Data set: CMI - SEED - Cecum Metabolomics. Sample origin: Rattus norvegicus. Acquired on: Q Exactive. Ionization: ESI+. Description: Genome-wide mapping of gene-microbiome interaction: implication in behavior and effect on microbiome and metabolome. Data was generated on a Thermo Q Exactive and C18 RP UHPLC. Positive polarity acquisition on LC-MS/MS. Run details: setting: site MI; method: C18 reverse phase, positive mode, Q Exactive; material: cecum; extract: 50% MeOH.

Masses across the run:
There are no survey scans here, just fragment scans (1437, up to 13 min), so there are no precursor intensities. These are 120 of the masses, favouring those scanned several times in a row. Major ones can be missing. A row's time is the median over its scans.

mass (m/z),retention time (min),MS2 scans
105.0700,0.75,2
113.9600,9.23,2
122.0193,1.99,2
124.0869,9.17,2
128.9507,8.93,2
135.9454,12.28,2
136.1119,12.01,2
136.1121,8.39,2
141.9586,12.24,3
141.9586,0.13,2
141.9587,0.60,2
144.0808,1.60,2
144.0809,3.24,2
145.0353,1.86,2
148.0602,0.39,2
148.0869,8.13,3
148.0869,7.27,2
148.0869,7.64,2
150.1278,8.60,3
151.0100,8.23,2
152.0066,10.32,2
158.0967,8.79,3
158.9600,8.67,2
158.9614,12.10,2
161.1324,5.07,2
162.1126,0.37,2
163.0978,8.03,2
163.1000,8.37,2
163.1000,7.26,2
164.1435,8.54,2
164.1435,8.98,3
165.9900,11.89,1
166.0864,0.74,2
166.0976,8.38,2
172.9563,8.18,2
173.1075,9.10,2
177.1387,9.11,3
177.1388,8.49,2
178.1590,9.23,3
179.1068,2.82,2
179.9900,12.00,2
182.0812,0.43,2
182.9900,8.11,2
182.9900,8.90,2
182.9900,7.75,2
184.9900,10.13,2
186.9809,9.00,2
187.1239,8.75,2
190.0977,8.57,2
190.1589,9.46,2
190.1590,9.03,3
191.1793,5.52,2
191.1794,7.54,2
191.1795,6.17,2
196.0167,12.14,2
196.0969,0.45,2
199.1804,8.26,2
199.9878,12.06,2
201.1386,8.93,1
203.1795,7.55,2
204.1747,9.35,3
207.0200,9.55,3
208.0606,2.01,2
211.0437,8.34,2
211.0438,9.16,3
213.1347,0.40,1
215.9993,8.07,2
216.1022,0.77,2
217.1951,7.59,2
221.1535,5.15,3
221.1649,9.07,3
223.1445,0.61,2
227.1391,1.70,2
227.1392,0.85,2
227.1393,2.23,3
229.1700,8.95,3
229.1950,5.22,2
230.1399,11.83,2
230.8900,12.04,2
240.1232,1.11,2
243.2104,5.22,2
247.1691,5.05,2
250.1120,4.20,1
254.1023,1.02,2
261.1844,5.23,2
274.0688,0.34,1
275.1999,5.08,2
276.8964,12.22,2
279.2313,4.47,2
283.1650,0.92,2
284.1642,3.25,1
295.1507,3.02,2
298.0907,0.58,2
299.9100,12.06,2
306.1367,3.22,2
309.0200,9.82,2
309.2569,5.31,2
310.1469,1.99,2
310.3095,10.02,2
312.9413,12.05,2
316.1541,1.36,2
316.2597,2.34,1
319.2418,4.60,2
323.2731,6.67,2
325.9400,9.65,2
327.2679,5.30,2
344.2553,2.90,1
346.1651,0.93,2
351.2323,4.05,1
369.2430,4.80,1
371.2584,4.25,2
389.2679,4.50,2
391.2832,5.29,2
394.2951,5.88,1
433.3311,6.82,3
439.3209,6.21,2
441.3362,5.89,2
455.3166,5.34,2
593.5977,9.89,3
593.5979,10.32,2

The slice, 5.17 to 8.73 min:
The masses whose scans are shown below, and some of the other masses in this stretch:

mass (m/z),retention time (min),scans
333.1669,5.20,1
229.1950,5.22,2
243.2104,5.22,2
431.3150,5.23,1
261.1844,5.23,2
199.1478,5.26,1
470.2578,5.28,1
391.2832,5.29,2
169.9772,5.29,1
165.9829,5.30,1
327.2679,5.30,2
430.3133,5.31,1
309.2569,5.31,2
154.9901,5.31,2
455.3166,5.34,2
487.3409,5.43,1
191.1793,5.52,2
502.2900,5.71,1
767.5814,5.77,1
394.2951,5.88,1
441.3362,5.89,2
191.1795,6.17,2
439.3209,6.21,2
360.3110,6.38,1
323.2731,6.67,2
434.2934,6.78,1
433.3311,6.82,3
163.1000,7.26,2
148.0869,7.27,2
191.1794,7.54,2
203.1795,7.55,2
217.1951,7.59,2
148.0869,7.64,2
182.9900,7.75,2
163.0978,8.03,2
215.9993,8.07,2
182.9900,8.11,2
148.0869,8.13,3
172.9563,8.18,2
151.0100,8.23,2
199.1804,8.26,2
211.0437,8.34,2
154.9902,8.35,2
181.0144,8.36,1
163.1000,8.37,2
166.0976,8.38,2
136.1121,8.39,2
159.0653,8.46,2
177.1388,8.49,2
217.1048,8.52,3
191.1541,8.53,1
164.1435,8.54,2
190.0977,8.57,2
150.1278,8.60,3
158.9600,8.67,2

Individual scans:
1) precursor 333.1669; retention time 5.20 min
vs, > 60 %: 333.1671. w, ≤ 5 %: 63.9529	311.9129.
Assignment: Best ion formula, uncertain: C17H26NaO5+. A better scan would help confirm this.

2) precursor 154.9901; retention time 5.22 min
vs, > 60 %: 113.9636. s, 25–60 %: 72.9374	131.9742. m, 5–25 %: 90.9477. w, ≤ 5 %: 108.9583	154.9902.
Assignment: Reads as inorganic or metal-containing ion. (p = 0.80)

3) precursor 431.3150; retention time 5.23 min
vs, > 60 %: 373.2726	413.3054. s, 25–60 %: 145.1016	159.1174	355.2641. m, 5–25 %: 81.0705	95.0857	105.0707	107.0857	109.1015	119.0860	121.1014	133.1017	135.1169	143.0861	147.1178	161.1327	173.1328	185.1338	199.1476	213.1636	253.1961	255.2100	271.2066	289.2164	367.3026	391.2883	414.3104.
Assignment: [M+H-2H2O]+ of C27H46O6; a weak lead is CC(CCC(=O)OCCCO)C1CCC2C3C(O)C(O)C4CC(O)CCC4(C)C3CCC12C or something close to it. (p = 0.56). Likely class: Steroids and steroid derivatives.
Chance of each structure for C27H46O6 [M+H-2H2O]+:
CC(CCC(=O)OCCCO)C1CCC2C3C(O)C(O)C4CC(O)CCC4(C)C3CCC12C: 0.13
not listed: 0.87
Assigned peaks:
81.0705 = C6H9+
95.0857 = C7H11+
105.0707 = C8H9+
107.0857 = C8H11+
109.1015 = C8H13+
119.0860 = C9H11+
121.1014 = C9H13+
133.1017 = C10H13+
135.1169 = C10H15+
143.0861 = C11H11+
145.1016 = C11H13+
147.1178 = C11H15+
159.1174 = C12H15+
161.1327 = C12H17+
173.1328 = C13H17+
199.1476 = C15H19+
213.1636 = C16H21+
253.1961 = C19H25+
255.2100 = C19H27+
271.2066 = C19H27O+
289.2164 = C19H29O2+
355.2641 = C24H35O2+ (C3H8O2 lost)
373.2726 = C24H37O3+ (C3H6O lost)
413.3054 = C27H41O3+ (H2O lost)

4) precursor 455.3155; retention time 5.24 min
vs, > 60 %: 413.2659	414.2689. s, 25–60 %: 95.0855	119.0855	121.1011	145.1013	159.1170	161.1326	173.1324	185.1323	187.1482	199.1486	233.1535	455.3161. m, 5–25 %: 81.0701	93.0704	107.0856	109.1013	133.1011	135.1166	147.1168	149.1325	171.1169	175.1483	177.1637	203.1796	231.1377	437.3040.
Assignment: Ion formula C29H43O4+; adduct and structure open. A better scan would help confirm this. (p = 0.98).
Assigned peaks:
81.0701 = C6H9+
93.0704 = C7H9+
95.0855 = C7H11+
107.0856 = C8H11+
109.1013 = C8H13+
119.0855 = C9H11+
121.1011 = C9H13+
133.1011 = C10H13+
135.1166 = C10H15+
145.1013 = C11H13+
147.1168 = C11H15+
149.1325 = C11H17+
159.1170 = C12H15+
161.1326 = C12H17+
171.1169 = C13H15+
173.1324 = C13H17+
175.1483 = C13H19+
177.1637 = C13H21+
185.1323 = C14H17+
187.1482 = C14H19+
199.1486 = C15H19+
203.1796 = C15H23+
231.1377 = C15H19O2+
233.1535 = C15H21O2+
437.3040 = C29H41O3+ (H2O lost)
455.3161 = precursor

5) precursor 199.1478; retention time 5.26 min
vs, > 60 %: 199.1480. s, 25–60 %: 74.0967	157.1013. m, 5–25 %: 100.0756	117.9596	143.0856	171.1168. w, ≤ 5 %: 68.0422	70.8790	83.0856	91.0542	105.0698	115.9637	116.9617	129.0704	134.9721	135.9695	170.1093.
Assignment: Best ion formula, uncertain: C15H19+. Possibly formed in the source. (p = 0.64).
Assigned peaks:
83.0856 = C6H11+
91.0542 = C7H7+
105.0698 = C8H9+ (C7H10 lost)
129.0704 = C10H9+ (C5H10 lost)
143.0856 = C11H11+ (C4H8 lost)
157.1013 = C12H13+ (C3H6 lost)
171.1168 = C13H15+ (C2H4 lost)
199.1480 = precursor

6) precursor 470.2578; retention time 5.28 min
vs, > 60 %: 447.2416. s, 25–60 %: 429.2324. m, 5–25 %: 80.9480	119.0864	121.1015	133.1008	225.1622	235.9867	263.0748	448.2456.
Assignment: Fragments with one fitting formula: 133.1008 C10H13+, 121.1015 C9H13+.

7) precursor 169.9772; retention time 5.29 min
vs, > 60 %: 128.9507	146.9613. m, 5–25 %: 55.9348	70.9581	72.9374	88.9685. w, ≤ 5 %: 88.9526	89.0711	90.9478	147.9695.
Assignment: Reads as inorganic or metal-containing ion. (p = 0.80)

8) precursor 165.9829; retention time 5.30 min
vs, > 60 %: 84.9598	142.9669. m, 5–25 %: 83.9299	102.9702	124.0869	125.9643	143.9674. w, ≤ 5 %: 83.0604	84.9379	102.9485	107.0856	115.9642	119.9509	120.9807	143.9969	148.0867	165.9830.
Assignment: Reads as inorganic or metal-containing ion. (p = 0.80)

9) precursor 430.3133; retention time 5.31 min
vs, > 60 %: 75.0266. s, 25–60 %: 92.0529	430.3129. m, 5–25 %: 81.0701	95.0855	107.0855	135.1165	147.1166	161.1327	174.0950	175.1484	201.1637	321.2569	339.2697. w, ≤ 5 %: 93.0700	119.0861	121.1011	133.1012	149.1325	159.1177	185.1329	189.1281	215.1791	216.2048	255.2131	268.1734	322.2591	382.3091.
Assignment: Best ion formula, uncertain: C27H44NOS+. Possibly formed in the source. (p = 0.67).
Assigned peaks:
75.0266 = C3H7S+
81.0701 = C6H9+
92.0529 = C3H10NS+
93.0700 = C7H9+
95.0855 = C7H11+
107.0855 = C8H11+
133.1012 = C10H13+
135.1165 = C10H15+
147.1166 = C11H15+
161.1327 = C12H17+
174.0950 = C8H16NOS+
175.1484 = C13H19+
185.1329 = C14H17+
201.1637 = C15H21+
215.1791 = C16H23+
321.2569 = C24H33+
339.2697 = C24H35O+ (C3H9NS lost)
382.3091 = C26H40NO+ (CH4S lost)
430.3129 = precursor

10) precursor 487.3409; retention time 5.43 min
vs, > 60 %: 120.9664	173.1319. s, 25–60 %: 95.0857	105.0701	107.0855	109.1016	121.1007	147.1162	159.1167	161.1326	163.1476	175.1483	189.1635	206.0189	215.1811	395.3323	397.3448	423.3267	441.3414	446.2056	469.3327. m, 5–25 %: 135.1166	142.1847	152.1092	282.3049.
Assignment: Best ion formula, uncertain: C30H47O5+. (p = 0.70).
Assigned peaks:
95.0857 = C7H11+
105.0701 = C8H9+
107.0855 = C8H11+
109.1016 = C8H13+
121.1007 = C9H13+
135.1166 = C10H15+
147.1162 = C11H15+
159.1167 = C12H15+
161.1326 = C12H17+
163.1476 = C12H19+
173.1319 = C13H17+
175.1483 = C13H19+
189.1635 = C14H21+
395.3323 = C28H43O+ (C2H4O4 lost)
397.3448 = C28H45O+ (C2H2O4 lost)
423.3267 = C29H43O2+ (CH2O2 + H2O lost)
469.3327 = C30H45O4+ (H2O lost)

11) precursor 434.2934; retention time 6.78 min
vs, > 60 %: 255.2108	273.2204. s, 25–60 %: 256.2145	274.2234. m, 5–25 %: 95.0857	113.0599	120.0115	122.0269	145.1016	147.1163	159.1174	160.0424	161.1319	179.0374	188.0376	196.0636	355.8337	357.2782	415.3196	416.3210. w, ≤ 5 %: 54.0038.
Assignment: Ion C22H44NO5S+, likely [M+H]+ of C22H43NO5S; structure open. (p = 0.88). Likely class: Carboxylic acids and derivatives. A better scan would help confirm this.
Chance of each structure for C22H43NO5S [M+H]+:
CCCCCCCCCCCCCCCC(=O)NC(CSCC(O)CO)C(=O)O: 0.41
CCCCCCCCCCCCCCCC(=O)NC(CSC(CO)CO)C(=O)O: 0.07
not listed: 0.52
Assigned peaks:
95.0857 = C7H11+
113.0599 = C6H9O2+
120.0115 = C3H6NO2S+
122.0269 = C3H8NO2S+
145.1016 = C11H13+
147.1163 = C11H15+
159.1174 = C12H15+
160.0424 = C6H10NO2S+
161.1319 = C12H17+
179.0374 = C6H11O4S+
188.0376 = C7H10NO3S+
196.0636 = C6H14NO4S+
255.2108 = C19H27+
273.2204 = C19H29O+

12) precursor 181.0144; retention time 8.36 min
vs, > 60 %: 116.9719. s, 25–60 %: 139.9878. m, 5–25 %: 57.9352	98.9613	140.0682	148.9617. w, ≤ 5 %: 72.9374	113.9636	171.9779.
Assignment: Reads as inorganic or metal-containing ion. (p = 0.80)

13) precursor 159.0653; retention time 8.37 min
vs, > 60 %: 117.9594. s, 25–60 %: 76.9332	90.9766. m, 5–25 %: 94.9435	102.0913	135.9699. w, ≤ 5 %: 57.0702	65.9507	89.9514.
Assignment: Reads as inorganic or metal-containing ion. (p = 0.80)

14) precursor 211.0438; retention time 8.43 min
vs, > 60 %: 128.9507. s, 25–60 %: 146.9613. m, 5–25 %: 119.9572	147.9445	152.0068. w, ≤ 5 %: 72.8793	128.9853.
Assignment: Reads as inorganic or metal-containing ion. (p = 0.80)

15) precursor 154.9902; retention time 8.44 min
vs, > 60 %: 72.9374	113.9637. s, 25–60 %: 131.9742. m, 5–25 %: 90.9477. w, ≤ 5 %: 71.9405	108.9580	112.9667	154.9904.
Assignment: Reads as inorganic or metal-containing ion. (p = 0.80)

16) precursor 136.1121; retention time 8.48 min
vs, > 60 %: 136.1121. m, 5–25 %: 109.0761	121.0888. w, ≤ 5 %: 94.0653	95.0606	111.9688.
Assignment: Ion formula C9H14N+; adduct and structure open.

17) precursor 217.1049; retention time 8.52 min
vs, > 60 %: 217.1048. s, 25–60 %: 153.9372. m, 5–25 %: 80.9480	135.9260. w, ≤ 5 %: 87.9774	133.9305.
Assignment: Reads as inorganic or metal-containing ion. A better scan would help confirm this. (p = 0.78)

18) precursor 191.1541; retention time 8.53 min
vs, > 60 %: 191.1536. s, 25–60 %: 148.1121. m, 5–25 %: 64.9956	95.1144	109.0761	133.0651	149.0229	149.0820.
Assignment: Ion C12H19N2+, likely [M+H]+ of C12H18N2; structure open. (p = 0.79).
Assigned peaks:
109.0761 = C6H9N2+ (C6H10 lost)
148.1121 = C10H14N+ (C2H5N lost)
191.1536 = precursor

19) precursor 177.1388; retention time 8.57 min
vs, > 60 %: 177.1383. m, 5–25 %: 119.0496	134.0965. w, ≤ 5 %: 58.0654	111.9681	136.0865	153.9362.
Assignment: Ion C11H17N2+, likely [M+H]+ of C11H16N2; structure open. (p = 0.88).
Chance of each structure for C11H16N2 [M+H]+:
1-(3-Methylphenyl)piperazine, Cc1cccc(N2CCNCC2)c1: 0.20
1-(4-methylphenyl)piperazine, Cc1ccc(N2CCNCC2)cc1: 0.05
Ortho-Methylphenylpiperazine, Cc1ccccc1N1CCNCC1: 0.03
1-methyl-3-phenylpiperazine, CN1CCNC(c2ccccc2)C1: 0.03
not listed: 0.69
Assigned peaks:
58.0654 = C3H8N+
134.0965 = C9H12N+ (C2H5N lost)
177.1383 = precursor

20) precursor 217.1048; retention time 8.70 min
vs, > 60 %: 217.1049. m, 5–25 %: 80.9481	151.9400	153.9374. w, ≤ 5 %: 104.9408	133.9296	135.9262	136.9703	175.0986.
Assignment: Reads as inorganic or metal-containing ion. (p = 0.80)

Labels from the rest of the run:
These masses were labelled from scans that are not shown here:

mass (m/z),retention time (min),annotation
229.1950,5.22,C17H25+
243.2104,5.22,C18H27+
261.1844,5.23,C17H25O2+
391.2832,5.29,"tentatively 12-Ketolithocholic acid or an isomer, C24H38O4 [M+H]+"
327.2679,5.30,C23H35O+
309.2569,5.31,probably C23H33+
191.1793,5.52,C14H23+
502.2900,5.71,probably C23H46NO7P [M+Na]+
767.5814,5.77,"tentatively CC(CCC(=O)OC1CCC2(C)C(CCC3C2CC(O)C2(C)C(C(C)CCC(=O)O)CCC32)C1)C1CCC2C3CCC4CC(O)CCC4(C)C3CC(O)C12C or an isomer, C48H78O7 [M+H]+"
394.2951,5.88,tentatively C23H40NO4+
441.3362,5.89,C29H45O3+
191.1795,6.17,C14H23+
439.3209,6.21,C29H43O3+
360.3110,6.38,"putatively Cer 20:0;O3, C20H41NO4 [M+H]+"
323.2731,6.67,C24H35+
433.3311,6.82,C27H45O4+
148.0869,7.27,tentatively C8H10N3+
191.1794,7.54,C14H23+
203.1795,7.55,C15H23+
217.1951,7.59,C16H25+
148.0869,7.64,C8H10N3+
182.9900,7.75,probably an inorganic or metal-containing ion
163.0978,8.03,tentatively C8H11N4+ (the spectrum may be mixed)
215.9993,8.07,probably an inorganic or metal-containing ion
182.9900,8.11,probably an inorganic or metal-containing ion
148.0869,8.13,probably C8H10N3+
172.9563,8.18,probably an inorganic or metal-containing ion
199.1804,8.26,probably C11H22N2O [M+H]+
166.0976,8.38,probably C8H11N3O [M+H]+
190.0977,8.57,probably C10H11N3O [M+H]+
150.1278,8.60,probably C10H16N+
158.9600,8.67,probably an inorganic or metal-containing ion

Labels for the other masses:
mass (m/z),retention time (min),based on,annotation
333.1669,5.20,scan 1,tentatively C17H26NaO5+
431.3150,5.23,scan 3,"tentatively CC(CCC(=O)OCCCO)C1CCC2C3C(O)C(O)C4CC(O)CCC4(C)C3CCC12C or an isomer, C27H46O6 [M+H-2H2O]+"
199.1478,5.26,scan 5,tentatively C15H19+
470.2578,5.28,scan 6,unassigned
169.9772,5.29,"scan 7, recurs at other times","probably an inorganic or metal-containing ion (perhaps background, or a peak's tail)"
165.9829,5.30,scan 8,probably an inorganic or metal-containing ion
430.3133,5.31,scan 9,tentatively C27H44NOS+
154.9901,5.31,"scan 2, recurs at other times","probably an inorganic or metal-containing ion (perhaps background, or a peak's tail)"
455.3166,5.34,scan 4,probably C29H43O4+
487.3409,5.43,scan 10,tentatively C30H47O5+
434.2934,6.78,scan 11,probably C22H43NO5S [M+H]+
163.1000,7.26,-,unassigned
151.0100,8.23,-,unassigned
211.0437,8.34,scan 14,probably an inorganic or metal-containing ion
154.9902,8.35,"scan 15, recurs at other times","probably an inorganic or metal-containing ion (perhaps background, or a peak's tail)"
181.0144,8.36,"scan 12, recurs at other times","probably an inorganic or metal-containing ion (perhaps background, or a peak's tail)"
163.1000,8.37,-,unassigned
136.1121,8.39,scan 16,probably C9H14N+
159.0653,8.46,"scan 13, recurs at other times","probably an inorganic or metal-containing ion (perhaps background, or a peak's tail)"
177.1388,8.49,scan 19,probably C11H16N2 [M+H]+
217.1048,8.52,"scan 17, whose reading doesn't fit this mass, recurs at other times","unassigned (perhaps background, or a peak's tail)"
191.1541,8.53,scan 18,probably C12H18N2 [M+H]+
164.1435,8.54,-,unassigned